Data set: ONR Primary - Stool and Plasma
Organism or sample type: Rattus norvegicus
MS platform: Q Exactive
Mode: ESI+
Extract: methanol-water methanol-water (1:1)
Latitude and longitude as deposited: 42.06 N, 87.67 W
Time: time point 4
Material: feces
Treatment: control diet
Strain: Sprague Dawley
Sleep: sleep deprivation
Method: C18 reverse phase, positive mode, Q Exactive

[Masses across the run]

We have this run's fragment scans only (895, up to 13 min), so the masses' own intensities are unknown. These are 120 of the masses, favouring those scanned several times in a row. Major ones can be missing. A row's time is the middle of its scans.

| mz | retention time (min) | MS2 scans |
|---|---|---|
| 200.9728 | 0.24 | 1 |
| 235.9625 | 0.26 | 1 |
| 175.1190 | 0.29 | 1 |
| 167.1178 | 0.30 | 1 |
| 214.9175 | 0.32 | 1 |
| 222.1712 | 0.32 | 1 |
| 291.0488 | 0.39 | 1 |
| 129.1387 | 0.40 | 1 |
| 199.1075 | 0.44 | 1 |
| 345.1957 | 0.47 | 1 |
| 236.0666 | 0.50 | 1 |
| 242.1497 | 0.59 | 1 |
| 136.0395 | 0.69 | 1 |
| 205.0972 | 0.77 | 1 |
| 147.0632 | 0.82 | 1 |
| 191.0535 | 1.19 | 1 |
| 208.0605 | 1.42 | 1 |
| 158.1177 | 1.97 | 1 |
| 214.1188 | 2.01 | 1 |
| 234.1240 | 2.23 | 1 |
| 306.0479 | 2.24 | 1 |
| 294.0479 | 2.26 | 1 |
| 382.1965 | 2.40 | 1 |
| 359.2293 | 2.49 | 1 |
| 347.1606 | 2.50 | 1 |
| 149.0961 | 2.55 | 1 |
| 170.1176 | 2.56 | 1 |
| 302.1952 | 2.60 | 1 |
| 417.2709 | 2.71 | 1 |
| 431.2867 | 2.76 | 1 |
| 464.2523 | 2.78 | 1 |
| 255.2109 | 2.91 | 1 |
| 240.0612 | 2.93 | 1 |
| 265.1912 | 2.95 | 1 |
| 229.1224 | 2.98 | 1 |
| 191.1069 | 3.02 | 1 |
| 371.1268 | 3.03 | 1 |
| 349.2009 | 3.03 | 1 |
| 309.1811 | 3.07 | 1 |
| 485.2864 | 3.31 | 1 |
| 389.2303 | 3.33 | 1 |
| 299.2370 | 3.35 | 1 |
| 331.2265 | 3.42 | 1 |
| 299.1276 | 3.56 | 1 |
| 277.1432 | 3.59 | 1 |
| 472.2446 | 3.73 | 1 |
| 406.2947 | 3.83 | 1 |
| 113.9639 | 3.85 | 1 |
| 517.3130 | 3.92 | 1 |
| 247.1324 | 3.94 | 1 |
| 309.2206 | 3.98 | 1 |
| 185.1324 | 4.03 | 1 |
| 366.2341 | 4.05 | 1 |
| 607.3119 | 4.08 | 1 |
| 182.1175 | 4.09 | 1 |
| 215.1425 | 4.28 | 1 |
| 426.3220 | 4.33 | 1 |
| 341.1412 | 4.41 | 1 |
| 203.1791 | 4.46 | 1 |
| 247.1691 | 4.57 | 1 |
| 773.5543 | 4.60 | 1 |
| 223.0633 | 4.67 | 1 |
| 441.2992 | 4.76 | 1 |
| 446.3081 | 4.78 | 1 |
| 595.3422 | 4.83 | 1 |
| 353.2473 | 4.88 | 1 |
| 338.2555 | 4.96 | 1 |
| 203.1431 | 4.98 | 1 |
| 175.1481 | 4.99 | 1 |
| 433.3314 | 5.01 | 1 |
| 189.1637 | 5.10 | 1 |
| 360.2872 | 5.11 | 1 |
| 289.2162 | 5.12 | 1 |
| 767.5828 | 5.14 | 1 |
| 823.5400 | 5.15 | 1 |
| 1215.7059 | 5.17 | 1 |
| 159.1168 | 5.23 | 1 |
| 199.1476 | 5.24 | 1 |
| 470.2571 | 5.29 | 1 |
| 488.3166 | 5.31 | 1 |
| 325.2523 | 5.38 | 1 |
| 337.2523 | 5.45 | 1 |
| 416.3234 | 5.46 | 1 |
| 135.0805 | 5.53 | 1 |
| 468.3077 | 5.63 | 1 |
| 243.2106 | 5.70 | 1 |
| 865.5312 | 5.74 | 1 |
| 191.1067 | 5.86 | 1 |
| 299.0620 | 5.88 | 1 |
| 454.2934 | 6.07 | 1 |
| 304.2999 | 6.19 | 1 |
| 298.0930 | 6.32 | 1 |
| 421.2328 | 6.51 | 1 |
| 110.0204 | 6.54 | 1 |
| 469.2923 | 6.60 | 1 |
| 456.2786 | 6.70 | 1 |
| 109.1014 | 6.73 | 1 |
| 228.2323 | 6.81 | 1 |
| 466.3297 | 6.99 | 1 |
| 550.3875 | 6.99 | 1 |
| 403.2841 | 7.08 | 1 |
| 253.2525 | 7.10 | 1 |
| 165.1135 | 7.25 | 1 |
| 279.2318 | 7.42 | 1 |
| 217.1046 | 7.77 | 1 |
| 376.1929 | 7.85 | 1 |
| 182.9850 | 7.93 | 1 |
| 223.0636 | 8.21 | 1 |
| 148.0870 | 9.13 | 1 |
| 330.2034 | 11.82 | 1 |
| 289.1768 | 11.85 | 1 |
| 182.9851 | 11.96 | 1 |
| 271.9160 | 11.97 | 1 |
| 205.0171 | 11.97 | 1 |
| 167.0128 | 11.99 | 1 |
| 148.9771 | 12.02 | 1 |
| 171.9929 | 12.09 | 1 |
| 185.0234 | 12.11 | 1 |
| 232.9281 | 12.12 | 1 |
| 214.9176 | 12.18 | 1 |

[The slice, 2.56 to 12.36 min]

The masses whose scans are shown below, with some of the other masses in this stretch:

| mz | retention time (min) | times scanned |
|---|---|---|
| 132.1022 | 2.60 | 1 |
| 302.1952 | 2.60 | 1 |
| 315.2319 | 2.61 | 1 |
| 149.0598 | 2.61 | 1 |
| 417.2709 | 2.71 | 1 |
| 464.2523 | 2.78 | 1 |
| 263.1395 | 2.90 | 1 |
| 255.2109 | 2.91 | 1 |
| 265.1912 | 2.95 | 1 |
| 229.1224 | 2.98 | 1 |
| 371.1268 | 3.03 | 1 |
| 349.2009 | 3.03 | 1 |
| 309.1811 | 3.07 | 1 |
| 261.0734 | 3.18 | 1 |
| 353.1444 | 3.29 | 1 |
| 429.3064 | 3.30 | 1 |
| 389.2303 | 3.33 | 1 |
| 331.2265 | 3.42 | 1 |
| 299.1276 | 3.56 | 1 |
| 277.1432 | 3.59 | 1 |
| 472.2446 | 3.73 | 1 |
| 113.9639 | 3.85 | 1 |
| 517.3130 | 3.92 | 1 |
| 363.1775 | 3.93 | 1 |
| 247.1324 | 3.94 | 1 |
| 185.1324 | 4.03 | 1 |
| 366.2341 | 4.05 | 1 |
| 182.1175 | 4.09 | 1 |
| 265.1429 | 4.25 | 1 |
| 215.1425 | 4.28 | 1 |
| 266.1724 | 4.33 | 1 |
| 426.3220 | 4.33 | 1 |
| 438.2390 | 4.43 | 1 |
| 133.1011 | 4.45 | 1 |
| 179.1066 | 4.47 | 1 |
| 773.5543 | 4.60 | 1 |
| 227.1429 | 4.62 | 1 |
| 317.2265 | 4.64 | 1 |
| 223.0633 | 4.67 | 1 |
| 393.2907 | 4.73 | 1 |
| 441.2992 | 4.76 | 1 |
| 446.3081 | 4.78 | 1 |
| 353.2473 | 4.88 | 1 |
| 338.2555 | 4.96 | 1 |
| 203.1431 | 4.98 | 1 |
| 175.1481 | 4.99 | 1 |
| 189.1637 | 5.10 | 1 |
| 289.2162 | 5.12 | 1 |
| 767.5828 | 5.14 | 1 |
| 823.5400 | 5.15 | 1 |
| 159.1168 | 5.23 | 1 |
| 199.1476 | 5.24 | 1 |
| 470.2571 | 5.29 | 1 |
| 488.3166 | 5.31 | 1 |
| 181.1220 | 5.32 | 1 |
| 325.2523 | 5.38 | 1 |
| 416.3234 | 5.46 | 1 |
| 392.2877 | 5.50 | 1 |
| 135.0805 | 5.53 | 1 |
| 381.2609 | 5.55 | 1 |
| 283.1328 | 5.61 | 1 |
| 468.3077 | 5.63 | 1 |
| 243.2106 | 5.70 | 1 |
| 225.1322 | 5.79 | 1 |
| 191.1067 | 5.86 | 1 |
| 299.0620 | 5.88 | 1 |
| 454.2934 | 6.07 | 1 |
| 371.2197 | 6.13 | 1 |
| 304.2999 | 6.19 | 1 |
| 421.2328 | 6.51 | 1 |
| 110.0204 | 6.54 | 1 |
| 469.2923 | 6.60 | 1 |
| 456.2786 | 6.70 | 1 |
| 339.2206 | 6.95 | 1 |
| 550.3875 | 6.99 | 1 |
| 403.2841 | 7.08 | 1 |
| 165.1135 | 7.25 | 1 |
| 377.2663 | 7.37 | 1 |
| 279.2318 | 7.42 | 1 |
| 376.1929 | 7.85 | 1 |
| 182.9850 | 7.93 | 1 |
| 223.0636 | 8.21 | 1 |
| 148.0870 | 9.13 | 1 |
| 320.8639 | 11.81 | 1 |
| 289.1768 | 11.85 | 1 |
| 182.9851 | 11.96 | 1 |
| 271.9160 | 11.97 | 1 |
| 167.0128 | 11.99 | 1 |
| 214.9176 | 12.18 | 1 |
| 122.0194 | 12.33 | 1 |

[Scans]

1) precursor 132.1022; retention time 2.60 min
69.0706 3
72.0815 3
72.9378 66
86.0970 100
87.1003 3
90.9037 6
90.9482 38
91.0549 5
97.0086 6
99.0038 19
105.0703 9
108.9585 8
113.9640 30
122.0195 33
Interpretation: Tentatively Leucine, CC(C)CC(N)C(=O)O or a related isomer (C6H13NO2, [M+H]+). Some main peaks are unassigned, so the spectrum may be mixed.

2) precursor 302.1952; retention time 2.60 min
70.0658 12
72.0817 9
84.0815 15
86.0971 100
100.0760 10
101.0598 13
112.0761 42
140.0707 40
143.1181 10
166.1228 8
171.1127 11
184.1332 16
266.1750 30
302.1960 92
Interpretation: C15H28NO5+; most likely C15H27NO5 as [M+H]+. No structure assigned.
Peak formulas, by exact mass: 70.0658 C4H8N+ | 72.0817 C4H10N+ | 84.0815 C5H10N+ | 86.0971 C5H12N+ | 100.0760 C5H10NO+ | 101.0598 C5H9O2+ | 112.0761 C6H10NO+ | 140.0707 C7H10NO2+ | 166.1228 C10H16NO+ | 184.1332 C10H18NO2+ | 266.1750 C15H24NO3+ | 302.1960 C15H28NO5+ (precursor)

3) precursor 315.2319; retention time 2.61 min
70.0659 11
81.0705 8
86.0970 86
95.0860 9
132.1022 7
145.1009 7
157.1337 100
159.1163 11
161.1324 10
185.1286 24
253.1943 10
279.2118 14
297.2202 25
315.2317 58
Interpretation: Mass differences fit 2 H2O to 279.2118. Fragments with one fitting formula: 161.1324 C12H17+, 95.0860 C7H11+, 86.0970 C5H12N+, 81.0705 C6H9+. Often a marker: 86.0970 (leucine or isoleucine immonium); isomers are possible. Formula: undetermined. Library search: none.

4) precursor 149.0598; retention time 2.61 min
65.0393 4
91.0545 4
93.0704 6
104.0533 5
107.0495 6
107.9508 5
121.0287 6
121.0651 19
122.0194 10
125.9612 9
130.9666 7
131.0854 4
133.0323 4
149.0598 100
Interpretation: The ion is C9H9O2+.

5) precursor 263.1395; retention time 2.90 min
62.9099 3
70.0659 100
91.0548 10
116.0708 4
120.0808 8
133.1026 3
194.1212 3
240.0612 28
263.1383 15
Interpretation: C14H19N2O3+; most likely C14H18N2O3 as [M+H]+. No structure assigned.
Ranked candidates for C14H18N2O3 [M+H]+: Prolylyphenylalanine, O=C(O)C(Cc1ccccc1)NC(=O)C1CCCN1 (0.44) | other (0.56)
Peak formulas, by exact mass: 70.0659 C4H8N+ | 91.0548 C7H7+ | 120.0808 C8H10N+ | 263.1383 C14H19N2O3+ (precursor)

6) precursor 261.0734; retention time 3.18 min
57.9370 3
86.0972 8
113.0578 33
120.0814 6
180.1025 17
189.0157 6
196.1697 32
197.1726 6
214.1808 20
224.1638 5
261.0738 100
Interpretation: Formula: undetermined. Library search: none.

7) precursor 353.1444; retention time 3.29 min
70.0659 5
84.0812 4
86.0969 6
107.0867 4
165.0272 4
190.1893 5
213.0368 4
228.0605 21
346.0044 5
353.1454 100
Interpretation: Fragments with one fitting formula: 86.0969 C5H12N+, 84.0812 C5H10N+. Often a marker: 86.0969 (leucine or isoleucine immonium), 84.0812 (lysine or pipecolate immonium); isomers are possible. Formula: undetermined. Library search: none.

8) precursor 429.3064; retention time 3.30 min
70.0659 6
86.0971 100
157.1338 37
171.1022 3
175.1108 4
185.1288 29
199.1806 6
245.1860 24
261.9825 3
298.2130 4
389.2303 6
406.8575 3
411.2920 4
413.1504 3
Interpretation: C21H41N4O5+; most likely C21H40N4O5 as [M+H]+. No structure assigned. Class: Polypeptides. A better scan would help confirm this.
Peak formulas, by exact mass: 70.0659 C4H8N+ | 86.0971 C5H12N+ | 157.1338 C8H17N2O+ | 185.1288 C9H17N2O2+ | 199.1806 C11H23N2O+ | 245.1860 C12H25N2O3+

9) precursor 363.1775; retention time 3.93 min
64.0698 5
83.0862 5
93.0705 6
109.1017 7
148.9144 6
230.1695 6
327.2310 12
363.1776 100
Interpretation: Ion formula probably C18H28NaO6+. A better scan would help confirm this.

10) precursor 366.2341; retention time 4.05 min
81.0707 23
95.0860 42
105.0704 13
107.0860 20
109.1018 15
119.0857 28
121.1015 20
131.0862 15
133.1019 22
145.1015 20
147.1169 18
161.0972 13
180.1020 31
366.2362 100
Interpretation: Fragments with one fitting formula: 147.1169 C11H15+, 145.1015 C11H13+, 133.1019 C10H13+, 131.0862 C10H11+, 121.1015 C9H13+, 119.0857 C9H11+, 109.1018 C8H13+, 107.0860 C8H11+, 105.0704 C8H9+, 95.0860 C7H11+. Formula: undetermined. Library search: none.

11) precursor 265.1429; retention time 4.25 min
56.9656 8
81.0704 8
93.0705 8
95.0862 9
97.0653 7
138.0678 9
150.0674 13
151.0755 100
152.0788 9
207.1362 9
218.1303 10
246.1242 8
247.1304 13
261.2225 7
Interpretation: C15H21O4+; most likely C15H20O4 as [M+H]+. No structure assigned.
Ranked candidates for C15H20O4 [M+H]+: Gamma-CEHC, Cc1c(O)cc2c(c1C)OC(C)(CCC(=O)O)CC2 (0.38) | Cc1cc(O)c(C)c2c1OC(C)(CCC(=O)O)CC2 (0.17) | Cc1cc2c(c(C)c1O)CCC(C)(CCC(=O)O)O2 (0.05) | other (0.40)
Peak formulas, by exact mass: 81.0704 C6H9+ | 93.0705 C7H9+ | 95.0862 C7H11+ | 97.0653 C6H9O+ | 150.0674 C9H10O2+• | 151.0755 C9H11O2+ | 218.1303 C14H18O2+•

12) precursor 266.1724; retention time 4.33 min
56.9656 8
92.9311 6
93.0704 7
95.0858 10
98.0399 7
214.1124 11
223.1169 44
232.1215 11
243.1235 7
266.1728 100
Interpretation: The ion is C13H25NNaO3+. This ion alone may not settle the call.

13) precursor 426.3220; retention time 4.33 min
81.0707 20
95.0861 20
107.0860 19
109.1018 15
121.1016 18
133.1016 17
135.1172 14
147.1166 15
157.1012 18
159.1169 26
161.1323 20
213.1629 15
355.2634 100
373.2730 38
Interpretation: Tentatively cholic acid, CC(CCC(=O)O)C1CCC2C3C(O)CC4CC(O)CCC4(C)C3CC(O)C12C (C24H40O5, [M+NH4]+). Class: Steroids and steroid derivatives.
Ranked candidates for C24H40O5 [M+NH4]+: cholic acid, CC(CCC(=O)O)C1CCC2C3C(O)CC4CC(O)CCC4(C)C3CC(O)C12C (0.54) | Muricholic acid, CC(CCC(=O)O)C1CCC2C3C(O)C(O)C4CC(O)CCC4(C)C3CCC12C (0.07) | other (0.39)
Peak formulas, by exact mass: 81.0707 C6H9+ | 95.0861 C7H11+ | 107.0860 C8H11+ | 109.1018 C8H13+ | 121.1016 C9H13+ | 133.1016 C10H13+ | 135.1172 C10H15+ | 147.1166 C11H15+ | 157.1012 C12H13+ | 159.1169 C12H15+ | 161.1323 C12H17+ | 355.2634 C24H35O2+

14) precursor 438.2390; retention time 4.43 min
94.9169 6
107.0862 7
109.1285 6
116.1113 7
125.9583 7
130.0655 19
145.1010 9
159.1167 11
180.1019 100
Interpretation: Ion formula probably C25H32N3O4+.
Peak formulas, by exact mass: 107.0862 C8H11+ | 130.0655 C9H8N+ | 145.1010 C11H13+ | 159.1167 C12H15+ | 180.1019 C10H14NO2+

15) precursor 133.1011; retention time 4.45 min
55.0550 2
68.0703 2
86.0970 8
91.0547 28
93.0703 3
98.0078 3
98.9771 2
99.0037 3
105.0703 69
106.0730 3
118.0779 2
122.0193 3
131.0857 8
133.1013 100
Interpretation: Mass differences fit C2H4 to 105.0703, C3H6 to 91.0547. Fragments with one fitting formula: 131.0857 C10H11+, 105.0703 C8H9+, 91.0547 C7H7+. Often a marker: 91.0547 (benzyl or tropylium); isomers are possible. Formula: undetermined. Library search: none.

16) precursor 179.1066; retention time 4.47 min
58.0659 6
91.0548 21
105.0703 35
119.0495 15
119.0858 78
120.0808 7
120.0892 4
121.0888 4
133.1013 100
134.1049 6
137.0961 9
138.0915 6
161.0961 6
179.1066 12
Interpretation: C11H15O2+; most likely C11H14O2 as [M+H]+. No structure assigned.
Peak formulas, by exact mass: 91.0548 C7H7+ | 105.0703 C8H9+ | 119.0495 C8H7O+ | 119.0858 C9H11+ | 133.1013 C10H13+ | 137.0961 C9H13O+ | 161.0961 C11H13O+ | 179.1066 C11H15O2+ (precursor)

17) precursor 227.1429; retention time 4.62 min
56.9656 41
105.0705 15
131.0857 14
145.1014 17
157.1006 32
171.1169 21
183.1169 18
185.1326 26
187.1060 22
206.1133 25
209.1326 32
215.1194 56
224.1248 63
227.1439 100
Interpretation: The ion is C16H19O+.
Peak formulas, by exact mass: 105.0705 C8H9+ | 131.0857 C10H11+ | 145.1014 C11H13+ | 157.1006 C12H13+ | 171.1169 C13H15+ | 183.1169 C14H15+ | 185.1326 C14H17+ | 209.1326 C16H17+ | 227.1439 C16H19O+ (precursor)

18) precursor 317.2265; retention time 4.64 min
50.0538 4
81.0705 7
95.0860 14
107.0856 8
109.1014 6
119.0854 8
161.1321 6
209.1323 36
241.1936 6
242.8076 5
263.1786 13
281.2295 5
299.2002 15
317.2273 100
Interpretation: Ion formula probably C24H29+. A better scan would help confirm this.
Peak formulas, by exact mass: 81.0705 C6H9+ | 95.0860 C7H11+ | 107.0856 C8H11+ | 109.1014 C8H13+ | 119.0854 C9H11+ | 161.1321 C12H17+ | 209.1323 C16H17+ | 317.2273 C24H29+ (precursor)

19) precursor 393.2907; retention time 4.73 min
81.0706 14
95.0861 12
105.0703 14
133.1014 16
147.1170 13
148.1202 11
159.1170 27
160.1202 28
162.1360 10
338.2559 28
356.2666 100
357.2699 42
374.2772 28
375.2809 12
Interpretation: Fragments with one fitting formula: 159.1170 C12H15+, 147.1170 C11H15+, 133.1014 C10H13+, 105.0703 C8H9+, 95.0861 C7H11+, 81.0706 C6H9+. Formula: undetermined. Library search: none.

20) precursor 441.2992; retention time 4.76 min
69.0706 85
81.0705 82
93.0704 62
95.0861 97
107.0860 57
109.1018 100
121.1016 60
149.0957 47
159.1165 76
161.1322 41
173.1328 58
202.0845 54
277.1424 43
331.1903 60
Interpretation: Ion formula probably C28H41O4+.
Peak formulas, by exact mass: 69.0706 C5H9+ | 81.0705 C6H9+ | 93.0704 C7H9+ | 95.0861 C7H11+ | 107.0860 C8H11+ | 109.1018 C8H13+ | 121.1016 C9H13+ | 149.0957 C10H13O+ | 159.1165 C12H15+ | 161.1322 C12H17+ | 173.1328 C13H17+ | 331.1903 C20H27O4+

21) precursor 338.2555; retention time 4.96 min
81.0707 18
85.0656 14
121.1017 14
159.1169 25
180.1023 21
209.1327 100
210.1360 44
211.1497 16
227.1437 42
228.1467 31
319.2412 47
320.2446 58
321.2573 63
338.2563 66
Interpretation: Ion formula probably C24H33O+. What was isolated is the M+1 isotope of that ion.

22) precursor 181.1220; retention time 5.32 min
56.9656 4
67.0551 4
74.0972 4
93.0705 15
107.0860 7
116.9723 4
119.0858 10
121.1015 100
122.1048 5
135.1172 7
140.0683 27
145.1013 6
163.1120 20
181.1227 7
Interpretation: C11H17O2+; most likely C11H16O2 as [M+H]+. No structure assigned.
Peak formulas, by exact mass: 67.0551 C5H7+ | 93.0705 C7H9+ | 107.0860 C8H11+ | 119.0858 C9H11+ | 121.1015 C9H13+ | 135.1172 C10H15+ | 145.1013 C11H13+ | 163.1120 C11H15O+ | 181.1227 C11H17O2+ (precursor)

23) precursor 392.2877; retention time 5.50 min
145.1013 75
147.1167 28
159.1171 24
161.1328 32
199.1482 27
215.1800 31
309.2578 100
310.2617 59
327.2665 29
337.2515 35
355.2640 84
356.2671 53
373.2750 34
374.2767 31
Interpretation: [M+H]+ of C24H38O4; probably 12-Ketolithocholic acid, CC(CCC(=O)O)C1CCC2C3CCC4CC(O)CCC4(C)C3CC(=O)C12C or a near isomer. Class: Steroids and steroid derivatives. What was isolated is the M+1 isotope of that ion.

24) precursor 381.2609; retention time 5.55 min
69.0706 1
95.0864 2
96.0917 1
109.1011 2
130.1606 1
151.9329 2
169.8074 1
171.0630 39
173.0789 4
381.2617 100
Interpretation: Ion formula probably C20H38NaO5+.
Peak formulas, by exact mass: 95.0864 C7H11+ | 109.1011 C8H13+ | 171.0630 C6H12NaO4+ | 173.0789 C6H14NaO4+ | 381.2617 C20H38NaO5+ (precursor)

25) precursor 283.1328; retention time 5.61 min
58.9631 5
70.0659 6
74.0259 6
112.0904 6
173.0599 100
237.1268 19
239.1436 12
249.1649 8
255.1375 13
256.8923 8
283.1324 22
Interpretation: Mass differences fit CO to 255.1375, CO2 to 239.1436, CH2O2 to 237.1268. Candidate ion formulas, none certain: C18H19O3+, score 0.82. Assuming C18H19O3+: fragment formulas: 239.1436 C17H19O+, 173.0599 C11H9O2+. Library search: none.

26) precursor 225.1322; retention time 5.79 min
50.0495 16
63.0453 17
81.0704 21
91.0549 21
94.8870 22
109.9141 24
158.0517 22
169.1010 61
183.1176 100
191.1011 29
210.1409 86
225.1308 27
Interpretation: Fragments with one fitting formula: 91.0549 C7H7+, 81.0704 C6H9+. Often a marker: 91.0549 (benzyl or tropylium); isomers are possible. Formula: undetermined. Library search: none.

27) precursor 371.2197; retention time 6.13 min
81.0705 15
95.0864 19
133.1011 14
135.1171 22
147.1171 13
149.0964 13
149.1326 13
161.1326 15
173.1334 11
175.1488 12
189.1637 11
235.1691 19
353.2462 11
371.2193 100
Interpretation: C21H32NaO4+; most likely C21H32O4 as [M+Na]+. No structure assigned.
Ranked candidates for C21H32O4 [M+Na]+: Alfadolone, CC12CC(=O)C3C(CCC4CC(O)CCC43C)C1CCC2C(=O)CO (0.45) | 17alpha,21-Dihydroxypregnenolone, CC12CCC(O)CC1=CCC1C2CCC2(C)C1CCC2(O)C(=O)CO (0.04) | other (0.51)
Peak formulas, by exact mass: 81.0705 C6H9+ | 95.0864 C7H11+ | 133.1011 C10H13+ | 135.1171 C10H15+ | 147.1171 C11H15+ | 149.0964 C10H13O+ | 149.1326 C11H17+ | 161.1326 C12H17+ | 173.1334 C13H17+ | 175.1488 C13H19+ | 189.1637 C14H21+ | 235.1691 C15H23O2+ | 371.2193 C21H32NaO4+ (precursor)

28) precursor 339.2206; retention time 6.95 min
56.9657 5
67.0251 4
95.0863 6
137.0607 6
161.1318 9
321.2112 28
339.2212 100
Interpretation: Mass differences fit H2O to 321.2112. Fragments with one fitting formula: 95.0863 C7H11+. Formula: undetermined. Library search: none.

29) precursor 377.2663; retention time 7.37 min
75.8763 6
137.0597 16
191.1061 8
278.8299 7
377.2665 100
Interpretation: Ion formula probably C21H38NaO4+.
Peak formulas, by exact mass: 137.0597 C8H9O2+ | 191.1061 C12H15O2+ | 377.2665 C21H38NaO4+ (precursor)

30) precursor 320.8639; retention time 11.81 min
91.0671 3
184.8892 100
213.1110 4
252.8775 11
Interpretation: Likely inorganic or metal-containing ion.

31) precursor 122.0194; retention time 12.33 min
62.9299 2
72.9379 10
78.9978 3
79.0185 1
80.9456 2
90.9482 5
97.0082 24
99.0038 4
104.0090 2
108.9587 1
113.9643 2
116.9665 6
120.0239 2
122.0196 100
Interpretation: Likely inorganic or metal-containing ion. A better scan would help confirm this.

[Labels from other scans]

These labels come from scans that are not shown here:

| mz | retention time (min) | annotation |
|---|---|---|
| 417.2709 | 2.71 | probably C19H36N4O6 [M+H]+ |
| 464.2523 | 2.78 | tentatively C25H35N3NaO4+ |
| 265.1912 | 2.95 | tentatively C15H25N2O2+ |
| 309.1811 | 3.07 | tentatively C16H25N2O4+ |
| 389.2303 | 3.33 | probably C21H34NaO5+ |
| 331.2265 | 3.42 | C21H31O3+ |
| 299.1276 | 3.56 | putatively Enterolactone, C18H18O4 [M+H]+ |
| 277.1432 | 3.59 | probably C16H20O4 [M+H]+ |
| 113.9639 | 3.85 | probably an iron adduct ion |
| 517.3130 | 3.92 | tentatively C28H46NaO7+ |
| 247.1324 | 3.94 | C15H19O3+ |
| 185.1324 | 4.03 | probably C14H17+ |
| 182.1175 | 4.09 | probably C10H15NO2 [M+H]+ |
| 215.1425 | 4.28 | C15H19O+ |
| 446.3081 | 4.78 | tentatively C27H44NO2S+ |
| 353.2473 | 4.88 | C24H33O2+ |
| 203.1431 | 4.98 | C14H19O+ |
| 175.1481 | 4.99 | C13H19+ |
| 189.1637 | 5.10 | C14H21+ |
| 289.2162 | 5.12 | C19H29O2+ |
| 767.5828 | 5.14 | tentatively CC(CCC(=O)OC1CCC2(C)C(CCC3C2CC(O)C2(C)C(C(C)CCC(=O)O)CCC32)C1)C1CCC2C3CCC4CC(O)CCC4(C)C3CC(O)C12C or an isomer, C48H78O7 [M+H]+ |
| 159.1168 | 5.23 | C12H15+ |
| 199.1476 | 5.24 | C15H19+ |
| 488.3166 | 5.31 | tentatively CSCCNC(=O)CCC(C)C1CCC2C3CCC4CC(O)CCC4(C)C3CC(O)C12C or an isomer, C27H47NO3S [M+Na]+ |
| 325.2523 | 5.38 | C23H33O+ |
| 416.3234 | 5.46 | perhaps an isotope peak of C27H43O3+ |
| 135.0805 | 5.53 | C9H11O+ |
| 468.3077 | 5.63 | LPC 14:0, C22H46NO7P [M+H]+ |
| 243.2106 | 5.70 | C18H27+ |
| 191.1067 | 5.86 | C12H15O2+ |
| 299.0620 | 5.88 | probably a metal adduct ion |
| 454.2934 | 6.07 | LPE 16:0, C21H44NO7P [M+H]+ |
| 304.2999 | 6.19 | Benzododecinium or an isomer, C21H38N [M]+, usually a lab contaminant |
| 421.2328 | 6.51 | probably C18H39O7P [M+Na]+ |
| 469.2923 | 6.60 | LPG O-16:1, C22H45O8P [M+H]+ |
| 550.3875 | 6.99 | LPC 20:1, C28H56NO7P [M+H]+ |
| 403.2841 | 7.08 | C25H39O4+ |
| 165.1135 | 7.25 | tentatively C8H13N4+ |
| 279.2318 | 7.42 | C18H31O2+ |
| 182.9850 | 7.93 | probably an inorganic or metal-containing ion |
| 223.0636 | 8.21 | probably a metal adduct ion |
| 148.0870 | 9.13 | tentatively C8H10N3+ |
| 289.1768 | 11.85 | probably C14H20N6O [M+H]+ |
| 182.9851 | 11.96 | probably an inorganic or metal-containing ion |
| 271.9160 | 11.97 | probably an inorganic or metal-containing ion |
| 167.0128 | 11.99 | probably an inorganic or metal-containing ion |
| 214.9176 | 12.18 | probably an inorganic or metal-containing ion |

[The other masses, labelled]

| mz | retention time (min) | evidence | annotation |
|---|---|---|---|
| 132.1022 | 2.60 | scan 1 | tentatively Leucine or an isomer, C6H13NO2 [M+H]+ (the spectrum may be mixed) |
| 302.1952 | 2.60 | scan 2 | probably C15H27NO5 [M+H]+ |
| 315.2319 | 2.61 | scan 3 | no label |
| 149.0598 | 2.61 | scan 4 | probably C9H9O2+ |
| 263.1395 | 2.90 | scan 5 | probably C14H18N2O3 [M+H]+ |
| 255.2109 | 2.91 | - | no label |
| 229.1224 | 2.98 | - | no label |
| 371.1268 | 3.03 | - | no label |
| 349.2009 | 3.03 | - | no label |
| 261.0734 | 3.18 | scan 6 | no label |
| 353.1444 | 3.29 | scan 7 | no label |
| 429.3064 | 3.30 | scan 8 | probably C21H40N4O5 [M+H]+ |
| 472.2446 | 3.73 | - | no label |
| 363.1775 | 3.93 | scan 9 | tentatively C18H28NaO6+ |
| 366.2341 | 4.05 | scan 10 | no label |
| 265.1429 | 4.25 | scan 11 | probably C15H20O4 [M+H]+ |
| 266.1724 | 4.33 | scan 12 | probably C13H25NNaO3+ |
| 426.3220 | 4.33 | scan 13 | tentatively cholic acid, C24H40O5 [M+NH4]+ |
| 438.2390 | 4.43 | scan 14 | tentatively C25H32N3O4+ |
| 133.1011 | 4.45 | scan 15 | no label |
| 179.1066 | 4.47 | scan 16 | probably C11H14O2 [M+H]+ |
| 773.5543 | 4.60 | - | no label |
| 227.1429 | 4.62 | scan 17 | C16H19O+ |
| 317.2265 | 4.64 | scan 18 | tentatively C24H29+ |
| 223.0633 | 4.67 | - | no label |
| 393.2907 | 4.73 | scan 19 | no label |
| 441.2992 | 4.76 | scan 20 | tentatively C28H41O4+ |
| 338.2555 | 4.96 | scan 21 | perhaps an isotope peak of C24H33O+ |
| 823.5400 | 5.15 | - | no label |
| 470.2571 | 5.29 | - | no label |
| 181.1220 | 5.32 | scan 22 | probably C11H16O2 [M+H]+ |
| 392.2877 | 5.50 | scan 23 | perhaps an isotope peak of C24H39O4+ |
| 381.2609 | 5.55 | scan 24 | tentatively C20H38NaO5+ |
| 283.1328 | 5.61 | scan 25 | no label |
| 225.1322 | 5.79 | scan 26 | no label |
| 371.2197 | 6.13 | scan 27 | probably C21H32O4 [M+Na]+ |
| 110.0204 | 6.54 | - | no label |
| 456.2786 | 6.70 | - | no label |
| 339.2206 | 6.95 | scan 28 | no label |
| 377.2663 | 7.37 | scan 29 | tentatively C21H38NaO4+ |
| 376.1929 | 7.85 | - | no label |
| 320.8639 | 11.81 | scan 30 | probably an inorganic or metal-containing ion |
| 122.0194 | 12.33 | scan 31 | probably an inorganic or metal-containing ion |